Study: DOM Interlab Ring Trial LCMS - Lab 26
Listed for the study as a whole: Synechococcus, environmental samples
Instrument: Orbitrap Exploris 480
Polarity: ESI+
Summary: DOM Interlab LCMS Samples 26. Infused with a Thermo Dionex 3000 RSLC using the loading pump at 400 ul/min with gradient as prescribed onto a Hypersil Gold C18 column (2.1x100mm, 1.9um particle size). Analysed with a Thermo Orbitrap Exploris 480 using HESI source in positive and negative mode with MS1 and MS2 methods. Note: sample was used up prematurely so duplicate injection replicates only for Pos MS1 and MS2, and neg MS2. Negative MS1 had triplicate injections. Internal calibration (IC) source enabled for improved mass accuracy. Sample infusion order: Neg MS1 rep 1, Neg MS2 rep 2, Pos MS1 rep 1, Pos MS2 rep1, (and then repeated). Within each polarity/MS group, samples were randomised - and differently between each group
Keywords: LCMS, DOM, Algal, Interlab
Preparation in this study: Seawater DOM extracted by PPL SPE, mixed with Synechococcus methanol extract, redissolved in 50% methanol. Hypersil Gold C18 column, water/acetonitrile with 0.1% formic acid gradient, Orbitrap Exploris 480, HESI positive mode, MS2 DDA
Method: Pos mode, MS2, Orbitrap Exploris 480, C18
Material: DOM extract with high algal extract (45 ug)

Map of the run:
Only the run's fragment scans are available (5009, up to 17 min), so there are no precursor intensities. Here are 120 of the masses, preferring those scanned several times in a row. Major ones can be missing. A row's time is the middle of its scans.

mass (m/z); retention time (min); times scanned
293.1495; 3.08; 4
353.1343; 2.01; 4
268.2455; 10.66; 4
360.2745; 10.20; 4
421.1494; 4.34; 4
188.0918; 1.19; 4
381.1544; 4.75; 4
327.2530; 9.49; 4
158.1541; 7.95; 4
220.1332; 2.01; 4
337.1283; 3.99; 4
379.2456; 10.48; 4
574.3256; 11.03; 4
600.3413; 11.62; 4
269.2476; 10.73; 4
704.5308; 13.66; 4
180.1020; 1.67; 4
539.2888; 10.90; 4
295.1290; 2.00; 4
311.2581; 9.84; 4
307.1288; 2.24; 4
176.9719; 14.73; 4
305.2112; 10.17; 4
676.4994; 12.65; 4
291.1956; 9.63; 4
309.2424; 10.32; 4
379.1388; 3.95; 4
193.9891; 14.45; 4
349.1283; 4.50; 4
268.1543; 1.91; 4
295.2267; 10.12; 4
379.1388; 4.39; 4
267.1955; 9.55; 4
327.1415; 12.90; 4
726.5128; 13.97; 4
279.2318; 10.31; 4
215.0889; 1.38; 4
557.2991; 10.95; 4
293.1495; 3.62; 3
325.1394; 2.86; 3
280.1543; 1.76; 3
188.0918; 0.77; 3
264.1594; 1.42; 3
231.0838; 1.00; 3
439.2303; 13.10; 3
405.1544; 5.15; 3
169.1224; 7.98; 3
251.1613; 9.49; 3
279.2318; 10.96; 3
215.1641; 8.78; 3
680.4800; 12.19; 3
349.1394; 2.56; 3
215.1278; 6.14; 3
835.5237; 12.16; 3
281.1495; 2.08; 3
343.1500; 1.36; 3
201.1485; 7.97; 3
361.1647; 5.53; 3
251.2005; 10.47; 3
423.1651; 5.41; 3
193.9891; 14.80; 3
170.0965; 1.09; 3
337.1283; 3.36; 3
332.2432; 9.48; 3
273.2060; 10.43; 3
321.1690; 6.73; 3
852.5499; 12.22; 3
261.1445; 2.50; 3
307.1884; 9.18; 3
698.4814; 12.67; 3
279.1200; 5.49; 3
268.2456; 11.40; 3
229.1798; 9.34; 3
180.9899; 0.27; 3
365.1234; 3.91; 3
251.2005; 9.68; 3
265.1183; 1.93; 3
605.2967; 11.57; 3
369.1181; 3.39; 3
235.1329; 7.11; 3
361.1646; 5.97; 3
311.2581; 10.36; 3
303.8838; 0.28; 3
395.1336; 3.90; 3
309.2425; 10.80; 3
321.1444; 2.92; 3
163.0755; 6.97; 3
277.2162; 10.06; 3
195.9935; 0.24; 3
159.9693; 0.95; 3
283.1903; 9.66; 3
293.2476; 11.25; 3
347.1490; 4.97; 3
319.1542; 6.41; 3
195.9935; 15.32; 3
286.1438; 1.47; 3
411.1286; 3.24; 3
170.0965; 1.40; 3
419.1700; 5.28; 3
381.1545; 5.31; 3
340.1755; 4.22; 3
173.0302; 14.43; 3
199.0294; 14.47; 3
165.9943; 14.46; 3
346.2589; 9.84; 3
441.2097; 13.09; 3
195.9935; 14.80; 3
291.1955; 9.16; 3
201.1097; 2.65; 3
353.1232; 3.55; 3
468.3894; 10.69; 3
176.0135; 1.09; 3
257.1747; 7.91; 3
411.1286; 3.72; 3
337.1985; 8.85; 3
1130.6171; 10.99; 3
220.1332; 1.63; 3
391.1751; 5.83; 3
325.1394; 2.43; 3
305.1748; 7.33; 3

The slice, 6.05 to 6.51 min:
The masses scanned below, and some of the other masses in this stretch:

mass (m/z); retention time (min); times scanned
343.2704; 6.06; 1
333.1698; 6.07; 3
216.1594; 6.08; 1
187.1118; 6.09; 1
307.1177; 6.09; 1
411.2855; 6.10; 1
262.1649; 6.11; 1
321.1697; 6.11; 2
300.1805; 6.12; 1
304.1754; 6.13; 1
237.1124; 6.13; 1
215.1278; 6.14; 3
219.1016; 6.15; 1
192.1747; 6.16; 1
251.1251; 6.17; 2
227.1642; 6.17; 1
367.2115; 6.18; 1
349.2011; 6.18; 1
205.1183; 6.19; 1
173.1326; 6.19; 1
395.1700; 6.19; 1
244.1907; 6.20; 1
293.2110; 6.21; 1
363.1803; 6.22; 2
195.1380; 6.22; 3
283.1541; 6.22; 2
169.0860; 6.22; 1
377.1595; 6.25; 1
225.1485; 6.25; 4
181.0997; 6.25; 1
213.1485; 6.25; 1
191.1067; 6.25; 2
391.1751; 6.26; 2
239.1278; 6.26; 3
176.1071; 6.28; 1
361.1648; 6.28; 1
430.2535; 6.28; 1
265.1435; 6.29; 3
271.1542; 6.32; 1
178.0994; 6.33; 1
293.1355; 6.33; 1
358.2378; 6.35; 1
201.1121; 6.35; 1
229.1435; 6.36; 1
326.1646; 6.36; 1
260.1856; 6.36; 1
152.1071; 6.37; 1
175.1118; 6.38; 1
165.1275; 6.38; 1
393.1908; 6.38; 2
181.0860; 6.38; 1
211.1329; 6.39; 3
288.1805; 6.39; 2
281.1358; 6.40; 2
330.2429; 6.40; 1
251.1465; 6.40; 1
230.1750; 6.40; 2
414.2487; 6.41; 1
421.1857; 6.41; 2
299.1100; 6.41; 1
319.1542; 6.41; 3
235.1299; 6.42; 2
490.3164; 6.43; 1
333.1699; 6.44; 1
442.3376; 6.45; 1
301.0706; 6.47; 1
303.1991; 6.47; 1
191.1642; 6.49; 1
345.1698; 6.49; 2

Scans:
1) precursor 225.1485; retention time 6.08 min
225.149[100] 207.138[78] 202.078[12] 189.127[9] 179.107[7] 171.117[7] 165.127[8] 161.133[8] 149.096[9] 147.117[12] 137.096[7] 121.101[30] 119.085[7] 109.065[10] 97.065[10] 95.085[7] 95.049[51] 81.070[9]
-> Likely formula C13H20O3 ([M+H]+, ion C13H21O3+). A better scan would help confirm this. Confidence 0.87.
Peak assignments:
m/z 81.070 C6H9+
m/z 95.049 C6H7O+
m/z 95.085 C7H11+
m/z 97.065 C6H9O+
m/z 109.065 C7H9O+
m/z 119.085 C9H11+
m/z 137.096 C9H13O+
m/z 147.117 C11H15+
m/z 149.096 C10H13O+
m/z 161.133 C12H17+
m/z 165.127 C11H17O+
m/z 171.117 C13H15+
m/z 179.107 C11H15O2+
m/z 189.127 C13H17O+
m/z 207.138 C13H19O2+
m/z 225.149 C13H21O3+ (precursor)

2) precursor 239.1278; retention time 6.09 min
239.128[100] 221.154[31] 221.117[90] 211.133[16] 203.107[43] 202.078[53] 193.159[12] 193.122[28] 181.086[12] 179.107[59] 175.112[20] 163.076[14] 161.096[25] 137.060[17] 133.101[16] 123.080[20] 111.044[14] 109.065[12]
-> Likely formula C13H18O4 ([M+H]+, ion C13H19O4+). Confidence 0.80.
Peak assignments:
m/z 109.065 C7H9O+
m/z 111.044 C6H7O2+
m/z 133.101 C10H13+
m/z 137.060 C8H9O2+
m/z 161.096 C11H13O+
m/z 163.076 C10H11O2+
m/z 175.112 C12H15O+
m/z 179.107 C11H15O2+
m/z 181.086 C10H13O3+
m/z 193.122 C12H17O2+
m/z 203.107 C13H15O2+
m/z 211.133 C12H19O3+
m/z 221.117 C13H17O3+
m/z 239.128 C13H19O4+ (precursor)

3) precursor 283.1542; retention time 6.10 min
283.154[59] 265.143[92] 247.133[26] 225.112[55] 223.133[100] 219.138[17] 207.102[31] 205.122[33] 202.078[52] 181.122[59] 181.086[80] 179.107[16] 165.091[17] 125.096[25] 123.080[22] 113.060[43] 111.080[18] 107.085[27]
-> The ion is C15H23O5+. Confidence 1.00.
Peak assignments:
m/z 107.085 C8H11+
m/z 111.080 C7H11O+
m/z 113.060 C6H9O2+
m/z 125.096 C8H13O+
m/z 165.091 C10H13O2+
m/z 179.107 C11H15O2+
m/z 181.086 C10H13O3+
m/z 181.122 C11H17O2+
m/z 205.122 C13H17O2+
m/z 207.102 C12H15O3+
m/z 219.138 C14H19O2+
m/z 223.133 C13H19O3+
m/z 225.112 C12H17O4+
m/z 247.133 C15H19O3+
m/z 265.143 C15H21O4+
m/z 283.154 C15H23O5+ (precursor)

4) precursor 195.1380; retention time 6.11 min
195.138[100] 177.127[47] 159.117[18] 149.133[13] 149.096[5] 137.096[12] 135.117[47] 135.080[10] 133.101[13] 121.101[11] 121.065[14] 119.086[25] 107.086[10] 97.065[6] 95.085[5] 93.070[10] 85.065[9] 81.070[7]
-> The ion is C12H19O2+. Confidence 1.00.
Peak assignments:
m/z 81.070 C6H9+
m/z 85.065 C5H9O+
m/z 93.070 C7H9+
m/z 95.085 C7H11+
m/z 97.065 C6H9O+
m/z 107.086 C8H11+
m/z 119.086 C9H11+
m/z 121.065 C8H9O+
m/z 133.101 C10H13+
m/z 135.080 C9H11O+
m/z 135.117 C10H15+
m/z 137.096 C9H13O+
m/z 149.096 C10H13O+
m/z 149.133 C11H17+
m/z 159.117 C12H15+
m/z 177.127 C12H17O+
m/z 195.138 C12H19O2+ (precursor)

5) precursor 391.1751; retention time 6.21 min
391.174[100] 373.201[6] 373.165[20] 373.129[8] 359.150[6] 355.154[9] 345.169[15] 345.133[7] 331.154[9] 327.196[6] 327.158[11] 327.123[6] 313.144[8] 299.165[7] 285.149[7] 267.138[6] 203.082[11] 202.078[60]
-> Likely formula C21H26O7 ([M+H]+, ion C21H27O7+). Confidence 0.88.
Candidates for C21H26O7 [M+H]+, with the chance of each:
Salvinorin B, COC(=O)C1CC(O)C(=O)C2C1(C)CCC1C(=O)OC(c3ccoc3)CC12C: 0.12
COC1=CC(O)C2CC3OC(=O)CC4C(C)=C(OC)C(=O)C(C2(C)C1=O)C34C: 0.03
not listed: 0.85
Peak assignments:
m/z 267.138 C18H19O2+
m/z 285.149 C18H21O3+
m/z 299.165 C19H23O3+
m/z 313.144 C19H21O4+
m/z 327.123 C19H19O5+
m/z 327.158 C20H23O4+
m/z 331.154 C19H23O5+
m/z 345.133 C19H21O6+
m/z 355.154 C21H23O5+
m/z 373.165 C21H25O6+
m/z 391.174 C21H27O7+ (precursor)

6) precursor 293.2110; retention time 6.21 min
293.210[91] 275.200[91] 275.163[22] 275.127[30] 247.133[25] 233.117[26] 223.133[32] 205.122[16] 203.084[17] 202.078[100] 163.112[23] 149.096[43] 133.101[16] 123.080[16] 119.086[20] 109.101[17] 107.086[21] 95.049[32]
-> The ion is C18H29O3+. Confidence 0.99.
Peak assignments:
m/z 95.049 C6H7O+
m/z 107.086 C8H11+
m/z 109.101 C8H13+
m/z 119.086 C9H11+
m/z 133.101 C10H13+
m/z 149.096 C10H13O+
m/z 163.112 C11H15O+
m/z 205.122 C13H17O2+
m/z 223.133 C13H19O3+
m/z 275.200 C18H27O2+
m/z 293.210 C18H29O3+ (precursor)

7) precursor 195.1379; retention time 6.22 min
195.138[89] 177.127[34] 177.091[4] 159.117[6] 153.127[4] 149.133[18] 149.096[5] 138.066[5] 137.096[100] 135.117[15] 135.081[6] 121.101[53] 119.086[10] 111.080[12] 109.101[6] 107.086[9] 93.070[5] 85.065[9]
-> The ion is C12H19O2+. Confidence 1.00.
Peak assignments:
m/z 85.065 C5H9O+
m/z 93.070 C7H9+
m/z 107.086 C8H11+
m/z 109.101 C8H13+
m/z 111.080 C7H11O+
m/z 119.086 C9H11+
m/z 135.081 C9H11O+
m/z 135.117 C10H15+
m/z 137.096 C9H13O+
m/z 149.096 C10H13O+
m/z 149.133 C11H17+
m/z 153.127 C10H17O+
m/z 159.117 C12H15+
m/z 177.127 C12H17O+
m/z 195.138 C12H19O2+ (precursor)

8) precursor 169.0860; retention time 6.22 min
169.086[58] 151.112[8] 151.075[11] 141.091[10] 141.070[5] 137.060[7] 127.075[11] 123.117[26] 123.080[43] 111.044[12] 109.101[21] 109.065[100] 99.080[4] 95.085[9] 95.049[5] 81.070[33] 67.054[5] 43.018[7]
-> The ion is C9H13O3+. Confidence 0.99.
Peak assignments:
m/z 43.018 C2H3O+
m/z 67.054 C5H7+
m/z 81.070 C6H9+
m/z 95.049 C6H7O+
m/z 95.085 C7H11+
m/z 99.080 C6H11O+
m/z 109.065 C7H9O+
m/z 111.044 C6H7O2+
m/z 127.075 C7H11O2+
m/z 137.060 C8H9O2+
m/z 141.091 C8H13O2+
m/z 151.075 C9H11O2+
m/z 169.086 C9H13O3+ (precursor)

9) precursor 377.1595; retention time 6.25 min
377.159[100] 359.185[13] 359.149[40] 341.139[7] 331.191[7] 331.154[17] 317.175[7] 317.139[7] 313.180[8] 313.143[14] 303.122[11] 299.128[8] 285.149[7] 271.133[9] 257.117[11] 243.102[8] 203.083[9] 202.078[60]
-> The ion is C20H25O7+. Confidence 1.00.
Peak assignments:
m/z 243.102 C15H15O3+
m/z 257.117 C16H17O3+
m/z 271.133 C17H19O3+
m/z 285.149 C18H21O3+
m/z 299.128 C18H19O4+
m/z 303.122 C17H19O5+
m/z 313.143 C19H21O4+
m/z 317.139 C18H21O5+
m/z 331.154 C19H23O5+
m/z 341.139 C20H21O5+
m/z 359.149 C20H23O6+
m/z 377.159 C20H25O7+ (precursor)

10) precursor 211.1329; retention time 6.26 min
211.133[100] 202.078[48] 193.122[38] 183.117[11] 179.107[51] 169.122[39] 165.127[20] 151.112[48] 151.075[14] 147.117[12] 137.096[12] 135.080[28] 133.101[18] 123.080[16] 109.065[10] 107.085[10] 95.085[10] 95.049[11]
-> The ion is C12H19O3+. Confidence 1.00.
Peak assignments:
m/z 95.049 C6H7O+
m/z 95.085 C7H11+
m/z 107.085 C8H11+
m/z 109.065 C7H9O+
m/z 133.101 C10H13+
m/z 135.080 C9H11O+
m/z 137.096 C9H13O+
m/z 147.117 C11H15+
m/z 151.075 C9H11O2+
m/z 151.112 C10H15O+
m/z 165.127 C11H17O+
m/z 169.122 C10H17O2+
m/z 179.107 C11H15O2+
m/z 193.122 C12H17O2+
m/z 211.133 C12H19O3+ (precursor)

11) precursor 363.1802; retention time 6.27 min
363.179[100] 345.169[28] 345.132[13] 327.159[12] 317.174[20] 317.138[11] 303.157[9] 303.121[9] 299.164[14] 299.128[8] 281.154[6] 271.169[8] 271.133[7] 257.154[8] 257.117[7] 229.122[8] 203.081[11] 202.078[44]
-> Likely formula C20H26O6 ([M+H]+, ion C20H27O6+). Confidence 0.90.
Peak assignments:
m/z 229.122 C15H17O2+
m/z 257.117 C16H17O3+
m/z 257.154 C17H21O2+
m/z 271.133 C17H19O3+
m/z 271.169 C18H23O2+
m/z 281.154 C19H21O2+
m/z 299.128 C18H19O4+
m/z 299.164 C19H23O3+
m/z 317.138 C18H21O5+
m/z 317.174 C19H25O4+
m/z 327.159 C20H23O4+
m/z 345.169 C20H25O5+
m/z 363.179 C20H27O6+ (precursor)

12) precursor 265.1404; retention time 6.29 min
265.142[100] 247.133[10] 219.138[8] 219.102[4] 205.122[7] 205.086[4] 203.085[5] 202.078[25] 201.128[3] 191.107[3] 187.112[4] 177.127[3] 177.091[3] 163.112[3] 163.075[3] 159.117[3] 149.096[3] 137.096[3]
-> Low-mass fragments fit 137.096 C9H13O+.

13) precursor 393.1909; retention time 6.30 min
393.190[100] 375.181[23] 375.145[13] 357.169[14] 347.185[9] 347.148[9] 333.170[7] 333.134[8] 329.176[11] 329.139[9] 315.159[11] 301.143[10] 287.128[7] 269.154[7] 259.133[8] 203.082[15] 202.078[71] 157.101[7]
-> The ion is C21H29O7+. Confidence 0.98.
Peak assignments:
m/z 157.101 C12H13+
m/z 259.133 C16H19O3+
m/z 269.154 C18H21O2+
m/z 287.128 C17H19O4+
m/z 301.143 C18H21O4+
m/z 315.159 C19H23O4+
m/z 329.139 C19H21O5+
m/z 333.170 C19H25O5+
m/z 347.148 C19H23O6+
m/z 347.185 C20H27O5+
m/z 357.169 C21H25O5+
m/z 375.181 C21H27O6+
m/z 393.190 C21H29O7+ (precursor)

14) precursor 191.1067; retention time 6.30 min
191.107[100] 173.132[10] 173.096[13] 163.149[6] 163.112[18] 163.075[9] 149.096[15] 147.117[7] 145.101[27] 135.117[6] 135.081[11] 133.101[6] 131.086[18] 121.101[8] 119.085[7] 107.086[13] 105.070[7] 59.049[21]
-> The ion is C12H15O2+. Confidence 1.00.
Peak assignments:
m/z 59.049 C3H7O+
m/z 105.070 C8H9+
m/z 107.086 C8H11+
m/z 119.085 C9H11+
m/z 131.086 C10H11+
m/z 133.101 C10H13+
m/z 135.081 C9H11O+
m/z 135.117 C10H15+
m/z 145.101 C11H13+
m/z 147.117 C11H15+
m/z 149.096 C10H13O+
m/z 163.075 C10H11O2+
m/z 163.112 C11H15O+
m/z 173.096 C12H13O+
m/z 191.107 C12H15O2+ (precursor)

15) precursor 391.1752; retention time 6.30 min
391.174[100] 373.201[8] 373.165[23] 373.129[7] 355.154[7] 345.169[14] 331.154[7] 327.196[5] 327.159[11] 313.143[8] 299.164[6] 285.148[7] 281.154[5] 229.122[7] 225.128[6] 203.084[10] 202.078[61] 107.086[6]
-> Likely formula C21H26O7 ([M+H]+, ion C21H27O7+). Confidence 0.78.
Peak assignments:
m/z 107.086 C8H11+
m/z 225.128 C16H17O+
m/z 229.122 C15H17O2+
m/z 281.154 C19H21O2+
m/z 285.148 C18H21O3+
m/z 299.164 C19H23O3+
m/z 313.143 C19H21O4+
m/z 327.159 C20H23O4+
m/z 331.154 C19H23O5+
m/z 355.154 C21H23O5+
m/z 373.165 C21H25O6+
m/z 391.174 C21H27O7+ (precursor)

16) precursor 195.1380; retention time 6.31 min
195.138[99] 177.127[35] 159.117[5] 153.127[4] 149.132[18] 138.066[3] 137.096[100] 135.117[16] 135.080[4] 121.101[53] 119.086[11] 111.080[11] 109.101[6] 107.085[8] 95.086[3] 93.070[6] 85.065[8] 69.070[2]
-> The ion is C12H19O2+. Confidence 1.00.
Peak assignments:
m/z 85.065 C5H9O+
m/z 93.070 C7H9+
m/z 107.085 C8H11+
m/z 109.101 C8H13+
m/z 111.080 C7H11O+
m/z 119.086 C9H11+
m/z 135.080 C9H11O+
m/z 135.117 C10H15+
m/z 137.096 C9H13O+
m/z 149.132 C11H17+
m/z 153.127 C10H17O+
m/z 159.117 C12H15+
m/z 177.127 C12H17O+
m/z 195.138 C12H19O2+ (precursor)

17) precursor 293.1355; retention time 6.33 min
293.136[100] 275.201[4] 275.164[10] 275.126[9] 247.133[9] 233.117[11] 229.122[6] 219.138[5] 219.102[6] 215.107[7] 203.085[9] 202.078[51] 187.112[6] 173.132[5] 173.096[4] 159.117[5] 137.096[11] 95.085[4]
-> Tentative composition C14H22NaO5+. This ion alone may not settle the call.

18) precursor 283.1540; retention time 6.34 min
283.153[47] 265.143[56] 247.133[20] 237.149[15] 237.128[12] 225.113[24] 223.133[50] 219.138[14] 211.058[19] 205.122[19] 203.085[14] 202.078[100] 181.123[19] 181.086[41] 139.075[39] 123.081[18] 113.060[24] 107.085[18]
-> Likely formula C15H22O5 ([M+H]+, ion C15H23O5+). Confidence 0.95.
Candidates for C15H22O5 [M+H]+, with the chance of each:
artemisinin, CC1CCC2C(C)C(=O)OC3OC4(C)CCC1C32OO4: 0.45
CC1CCC2C(C=O)COC3OC4(C)CCC1C32OO4: 0.12
CC1CCC2CC(=O)OC3(C)OC4(C)CCC1C23OO4: 0.07
CCC1C(=O)OC2OC3(C)CCC4CCCC1C42OO3: 0.06
CC1CCC23OOC(C)(O2)C2OC3(C1)C(C)C(=O)C2C: 0.05
not listed: 0.25
Peak assignments:
m/z 107.085 C8H11+
m/z 113.060 C6H9O2+
m/z 139.075 C8H11O2+
m/z 181.086 C10H13O3+
m/z 181.123 C11H17O2+
m/z 205.122 C13H17O2+
m/z 219.138 C14H19O2+
m/z 223.133 C13H19O3+
m/z 225.113 C12H17O4+
m/z 237.149 C14H21O3+
m/z 247.133 C15H19O3+
m/z 265.143 C15H21O4+
m/z 283.153 C15H23O5+ (precursor)

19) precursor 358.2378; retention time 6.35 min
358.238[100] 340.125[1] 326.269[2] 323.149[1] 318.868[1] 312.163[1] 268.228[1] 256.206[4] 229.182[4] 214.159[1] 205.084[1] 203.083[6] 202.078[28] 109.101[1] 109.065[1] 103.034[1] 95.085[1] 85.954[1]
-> Formula candidates: C22H32NO3+, score 0.20.

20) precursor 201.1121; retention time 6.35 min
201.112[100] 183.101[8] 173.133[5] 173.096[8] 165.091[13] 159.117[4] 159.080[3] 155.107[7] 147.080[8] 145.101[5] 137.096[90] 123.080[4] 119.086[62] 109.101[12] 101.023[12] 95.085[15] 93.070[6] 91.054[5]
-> The ion is C10H17O4+. Confidence 1.00.
Peak assignments:
m/z 91.054 C7H7+
m/z 93.070 C7H9+
m/z 95.085 C7H11+
m/z 101.023 C4H5O3+
m/z 109.101 C8H13+
m/z 119.086 C9H11+
m/z 137.096 C9H13O+
m/z 147.080 C10H11O+
m/z 155.107 C9H15O2+
m/z 165.091 C10H13O2+
m/z 183.101 C10H15O3+
m/z 201.112 C10H17O4+ (precursor)

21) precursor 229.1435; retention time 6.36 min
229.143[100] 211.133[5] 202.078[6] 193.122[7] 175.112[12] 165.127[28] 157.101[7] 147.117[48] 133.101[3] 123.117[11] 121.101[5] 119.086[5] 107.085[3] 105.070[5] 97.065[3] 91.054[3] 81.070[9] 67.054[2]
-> [M+H]+ of C12H20O4. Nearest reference: FA 12:2;O2; the fit is partial.
Peak assignments:
m/z 67.054 C5H7+
m/z 81.070 C6H9+
m/z 91.054 C7H7+
m/z 97.065 C6H9O+
m/z 105.070 C8H9+
m/z 107.085 C8H11+
m/z 119.086 C9H11+
m/z 123.117 C9H15+
m/z 133.101 C10H13+
m/z 147.117 C11H15+
m/z 157.101 C12H13+
m/z 165.127 C11H17O+
m/z 175.112 C12H15O+
m/z 193.122 C12H17O2+
m/z 229.143 C12H21O4+ (precursor)

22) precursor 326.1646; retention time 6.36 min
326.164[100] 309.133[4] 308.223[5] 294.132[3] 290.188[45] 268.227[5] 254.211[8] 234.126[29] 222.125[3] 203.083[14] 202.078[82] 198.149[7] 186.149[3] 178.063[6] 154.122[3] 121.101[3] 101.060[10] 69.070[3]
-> Losses from the precursor: HCl to 290.188. Low-mass fragments fit 101.060 C5H9O2+.

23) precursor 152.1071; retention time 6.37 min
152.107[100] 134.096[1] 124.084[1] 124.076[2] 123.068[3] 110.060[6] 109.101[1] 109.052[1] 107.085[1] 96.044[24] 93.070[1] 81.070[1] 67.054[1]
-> The ion is C9H14NO+. Confidence 1.00.
Peak assignments:
m/z 67.054 C5H7+
m/z 96.044 C5H6NO+
m/z 109.101 C8H13+
m/z 110.060 C6H8NO+
m/z 124.076 C7H10NO+
m/z 134.096 C9H12N+
m/z 152.107 C9H14NO+ (precursor)

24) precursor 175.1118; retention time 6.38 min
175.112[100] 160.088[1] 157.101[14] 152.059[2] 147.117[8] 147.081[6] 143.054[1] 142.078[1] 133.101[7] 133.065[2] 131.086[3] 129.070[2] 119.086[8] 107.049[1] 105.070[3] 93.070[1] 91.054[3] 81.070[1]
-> The ion is C12H15O+. Possibly formed in the source. Confidence 1.00.
Peak assignments:
m/z 81.070 C6H9+
m/z 91.054 C7H7+
m/z 93.070 C7H9+
m/z 105.070 C8H9+
m/z 107.049 C7H7O+
m/z 119.086 C9H11+
m/z 129.070 C10H9+
m/z 131.086 C10H11+
m/z 133.065 C9H9O+
m/z 133.101 C10H13+
m/z 142.078 C11H10+•
m/z 147.081 C10H11O+
m/z 147.117 C11H15+
m/z 157.101 C12H13+
m/z 175.112 C12H15O+ (precursor)

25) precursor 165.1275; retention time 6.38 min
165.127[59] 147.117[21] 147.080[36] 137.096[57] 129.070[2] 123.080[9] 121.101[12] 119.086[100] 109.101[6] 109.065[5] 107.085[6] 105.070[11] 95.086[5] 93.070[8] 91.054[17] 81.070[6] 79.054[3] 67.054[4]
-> The ion is C11H17O+. Confidence 1.00.
Peak assignments:
m/z 67.054 C5H7+
m/z 81.070 C6H9+
m/z 91.054 C7H7+
m/z 93.070 C7H9+
m/z 95.086 C7H11+
m/z 105.070 C8H9+
m/z 107.085 C8H11+
m/z 109.065 C7H9O+
m/z 109.101 C8H13+
m/z 119.086 C9H11+
m/z 137.096 C9H13O+
m/z 147.117 C11H15+
m/z 165.127 C11H17O+ (precursor)

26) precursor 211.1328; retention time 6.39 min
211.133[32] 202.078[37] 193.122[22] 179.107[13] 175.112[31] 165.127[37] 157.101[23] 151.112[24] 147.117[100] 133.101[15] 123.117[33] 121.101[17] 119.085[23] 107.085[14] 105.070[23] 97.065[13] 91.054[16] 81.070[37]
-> The ion is C12H19O3+. Confidence 1.00.
Peak assignments:
m/z 81.070 C6H9+
m/z 91.054 C7H7+
m/z 97.065 C6H9O+
m/z 105.070 C8H9+
m/z 107.085 C8H11+
m/z 119.085 C9H11+
m/z 123.117 C9H15+
m/z 133.101 C10H13+
m/z 147.117 C11H15+
m/z 151.112 C10H15O+
m/z 157.101 C12H13+
m/z 165.127 C11H17O+
m/z 175.112 C12H15O+
m/z 179.107 C11H15O2+
m/z 193.122 C12H17O2+
m/z 211.133 C12H19O3+ (precursor)

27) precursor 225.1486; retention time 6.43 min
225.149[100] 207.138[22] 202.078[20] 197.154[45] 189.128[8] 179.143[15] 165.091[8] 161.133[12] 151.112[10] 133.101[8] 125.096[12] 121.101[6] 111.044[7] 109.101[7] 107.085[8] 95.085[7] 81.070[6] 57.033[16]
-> The ion is C13H21O3+. Confidence 0.99.
Peak assignments:
m/z 57.033 C3H5O+
m/z 81.070 C6H9+
m/z 95.085 C7H11+
m/z 107.085 C8H11+
m/z 109.101 C8H13+
m/z 111.044 C6H7O2+
m/z 125.096 C8H13O+
m/z 133.101 C10H13+
m/z 151.112 C10H15O+
m/z 161.133 C12H17+
m/z 165.091 C10H13O2+
m/z 179.143 C12H19O+
m/z 189.128 C13H17O+
m/z 197.154 C12H21O2+
m/z 207.138 C13H19O2+
m/z 225.149 C13H21O3+ (precursor)

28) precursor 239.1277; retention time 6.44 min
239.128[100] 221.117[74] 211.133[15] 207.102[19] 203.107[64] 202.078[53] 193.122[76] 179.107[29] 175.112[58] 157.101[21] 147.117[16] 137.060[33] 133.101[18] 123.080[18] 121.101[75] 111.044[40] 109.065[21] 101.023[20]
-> The ion is C13H19O4+. Confidence 1.00.
Peak assignments:
m/z 101.023 C4H5O3+
m/z 109.065 C7H9O+
m/z 111.044 C6H7O2+
m/z 133.101 C10H13+
m/z 137.060 C8H9O2+
m/z 147.117 C11H15+
m/z 157.101 C12H13+
m/z 175.112 C12H15O+
m/z 179.107 C11H15O2+
m/z 193.122 C12H17O2+
m/z 203.107 C13H15O2+
m/z 207.102 C12H15O3+
m/z 211.133 C12H19O3+
m/z 221.117 C13H17O3+
m/z 239.128 C13H19O4+ (precursor)

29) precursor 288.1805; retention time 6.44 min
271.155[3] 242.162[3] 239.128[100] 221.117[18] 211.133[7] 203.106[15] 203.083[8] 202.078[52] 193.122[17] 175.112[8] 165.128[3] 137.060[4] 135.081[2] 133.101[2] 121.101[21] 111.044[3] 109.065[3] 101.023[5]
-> Likely formula C14H22O5 ([M+NH4]+, ion C14H26NO5+). Confidence 0.98.
Peak assignments:
m/z 101.023 C4H5O3+
m/z 137.060 C8H9O2+
m/z 175.112 C12H15O+
m/z 193.122 C12H17O2+
m/z 203.106 C13H15O2+
m/z 211.133 C12H19O3+
m/z 221.117 C13H17O3+
m/z 239.128 C13H19O4+

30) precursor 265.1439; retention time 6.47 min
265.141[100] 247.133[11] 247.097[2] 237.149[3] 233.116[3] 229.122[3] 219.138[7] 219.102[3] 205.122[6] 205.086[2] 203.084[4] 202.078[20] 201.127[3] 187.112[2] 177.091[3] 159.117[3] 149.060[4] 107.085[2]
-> Losses from the precursor: H2O to 247.133, 2 H2O to 229.122, CH2O2 to 219.138, C2H4O2 to 205.122. Low-mass fragments fit 159.117 C12H15+, 107.085 C8H11+.

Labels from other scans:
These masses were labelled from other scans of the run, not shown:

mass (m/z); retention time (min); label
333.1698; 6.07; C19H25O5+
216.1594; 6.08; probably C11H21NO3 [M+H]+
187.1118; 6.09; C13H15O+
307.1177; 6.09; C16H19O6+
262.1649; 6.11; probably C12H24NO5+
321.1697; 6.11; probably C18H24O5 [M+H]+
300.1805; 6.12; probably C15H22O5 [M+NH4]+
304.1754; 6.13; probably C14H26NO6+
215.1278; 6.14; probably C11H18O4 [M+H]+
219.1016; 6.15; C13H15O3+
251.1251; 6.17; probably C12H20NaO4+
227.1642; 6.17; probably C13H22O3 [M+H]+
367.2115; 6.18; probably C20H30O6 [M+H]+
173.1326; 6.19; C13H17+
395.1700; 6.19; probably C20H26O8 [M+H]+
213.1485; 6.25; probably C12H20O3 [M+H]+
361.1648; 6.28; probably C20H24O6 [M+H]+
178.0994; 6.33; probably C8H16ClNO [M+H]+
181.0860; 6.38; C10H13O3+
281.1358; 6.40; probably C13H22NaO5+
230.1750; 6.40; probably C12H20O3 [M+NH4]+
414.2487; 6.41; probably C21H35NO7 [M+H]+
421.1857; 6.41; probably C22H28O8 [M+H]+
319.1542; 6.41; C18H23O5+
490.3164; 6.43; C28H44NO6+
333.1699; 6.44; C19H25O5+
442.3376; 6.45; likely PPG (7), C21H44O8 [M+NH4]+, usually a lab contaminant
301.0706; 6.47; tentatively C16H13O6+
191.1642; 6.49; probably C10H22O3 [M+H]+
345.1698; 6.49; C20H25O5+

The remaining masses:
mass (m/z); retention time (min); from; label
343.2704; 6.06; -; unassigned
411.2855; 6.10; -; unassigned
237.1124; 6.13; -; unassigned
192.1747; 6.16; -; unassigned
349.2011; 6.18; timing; probably [M+H-H2O]+ of the molecule that gives 367.2115 (C20H30O6)
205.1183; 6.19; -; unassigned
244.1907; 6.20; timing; probably [M+NH4]+ of the molecule that gives 227.1642 (C13H22O3)
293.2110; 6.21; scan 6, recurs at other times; C18H29O3+ (perhaps background, or a peak's tail)
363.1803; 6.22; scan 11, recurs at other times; probably C20H26O6 [M+H]+ (perhaps background, or a peak's tail)
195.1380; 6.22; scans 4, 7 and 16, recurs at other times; C12H19O2+ (perhaps background, or a peak's tail)
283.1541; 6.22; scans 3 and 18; probably C15H22O5 [M+H]+
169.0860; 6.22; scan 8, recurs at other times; C9H13O3+ (perhaps background, or a peak's tail)
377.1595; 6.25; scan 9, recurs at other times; C20H25O7+ (perhaps background, or a peak's tail)
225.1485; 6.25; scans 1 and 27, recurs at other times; probably C13H20O3 [M+H]+ (perhaps background, or a peak's tail)
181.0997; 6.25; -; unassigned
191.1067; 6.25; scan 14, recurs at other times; C12H15O2+ (perhaps background, or a peak's tail)
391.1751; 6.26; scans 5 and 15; probably C21H26O7 [M+H]+
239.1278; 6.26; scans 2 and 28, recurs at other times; probably C13H18O4 [M+H]+ (perhaps background, or a peak's tail)
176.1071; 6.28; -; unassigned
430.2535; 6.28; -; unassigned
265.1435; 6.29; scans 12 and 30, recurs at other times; unassigned (perhaps background, or a peak's tail)
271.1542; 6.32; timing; probably [M+H]+ of the molecule that gives 288.1805 (C14H22O5)
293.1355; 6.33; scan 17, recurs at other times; tentatively C14H22NaO5+ (perhaps background, or a peak's tail)
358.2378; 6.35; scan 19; unassigned
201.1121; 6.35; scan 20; C10H17O4+
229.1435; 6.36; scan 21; tentatively FA 12:2;O2 or an isomer, C12H20O4 [M+H]+
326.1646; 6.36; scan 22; unassigned
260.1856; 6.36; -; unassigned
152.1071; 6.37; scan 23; C9H14NO+
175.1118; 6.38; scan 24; C12H15O+
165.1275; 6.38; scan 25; C11H17O+
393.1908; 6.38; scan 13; C21H29O7+
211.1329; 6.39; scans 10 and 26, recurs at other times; C12H19O3+ (perhaps background, or a peak's tail)
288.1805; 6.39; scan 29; probably C14H22O5 [M+NH4]+
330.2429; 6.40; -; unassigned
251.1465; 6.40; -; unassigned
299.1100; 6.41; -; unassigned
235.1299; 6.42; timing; probably [M+Na]+ of the molecule that gives 230.1750 (C12H20O3)
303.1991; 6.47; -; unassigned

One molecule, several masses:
- At 6.17 min, 2 masses probably come from one molecule, C13H22O3: 227.1642 [M+H]+ and 244.1907 [M+NH4]+.
- At 6.18 min, 2 masses probably come from one molecule, C20H30O6: 367.2115 [M+H]+ and 349.2011 [M+H-H2O]+.
- At 6.39 min, 2 masses probably come from one molecule, C14H22O5: 288.1805 [M+NH4]+ and 271.1542 [M+H]+.
- At 6.40 min, 2 masses probably come from one molecule, C12H20O3: 230.1750 [M+NH4]+ and 235.1299 [M+Na]+.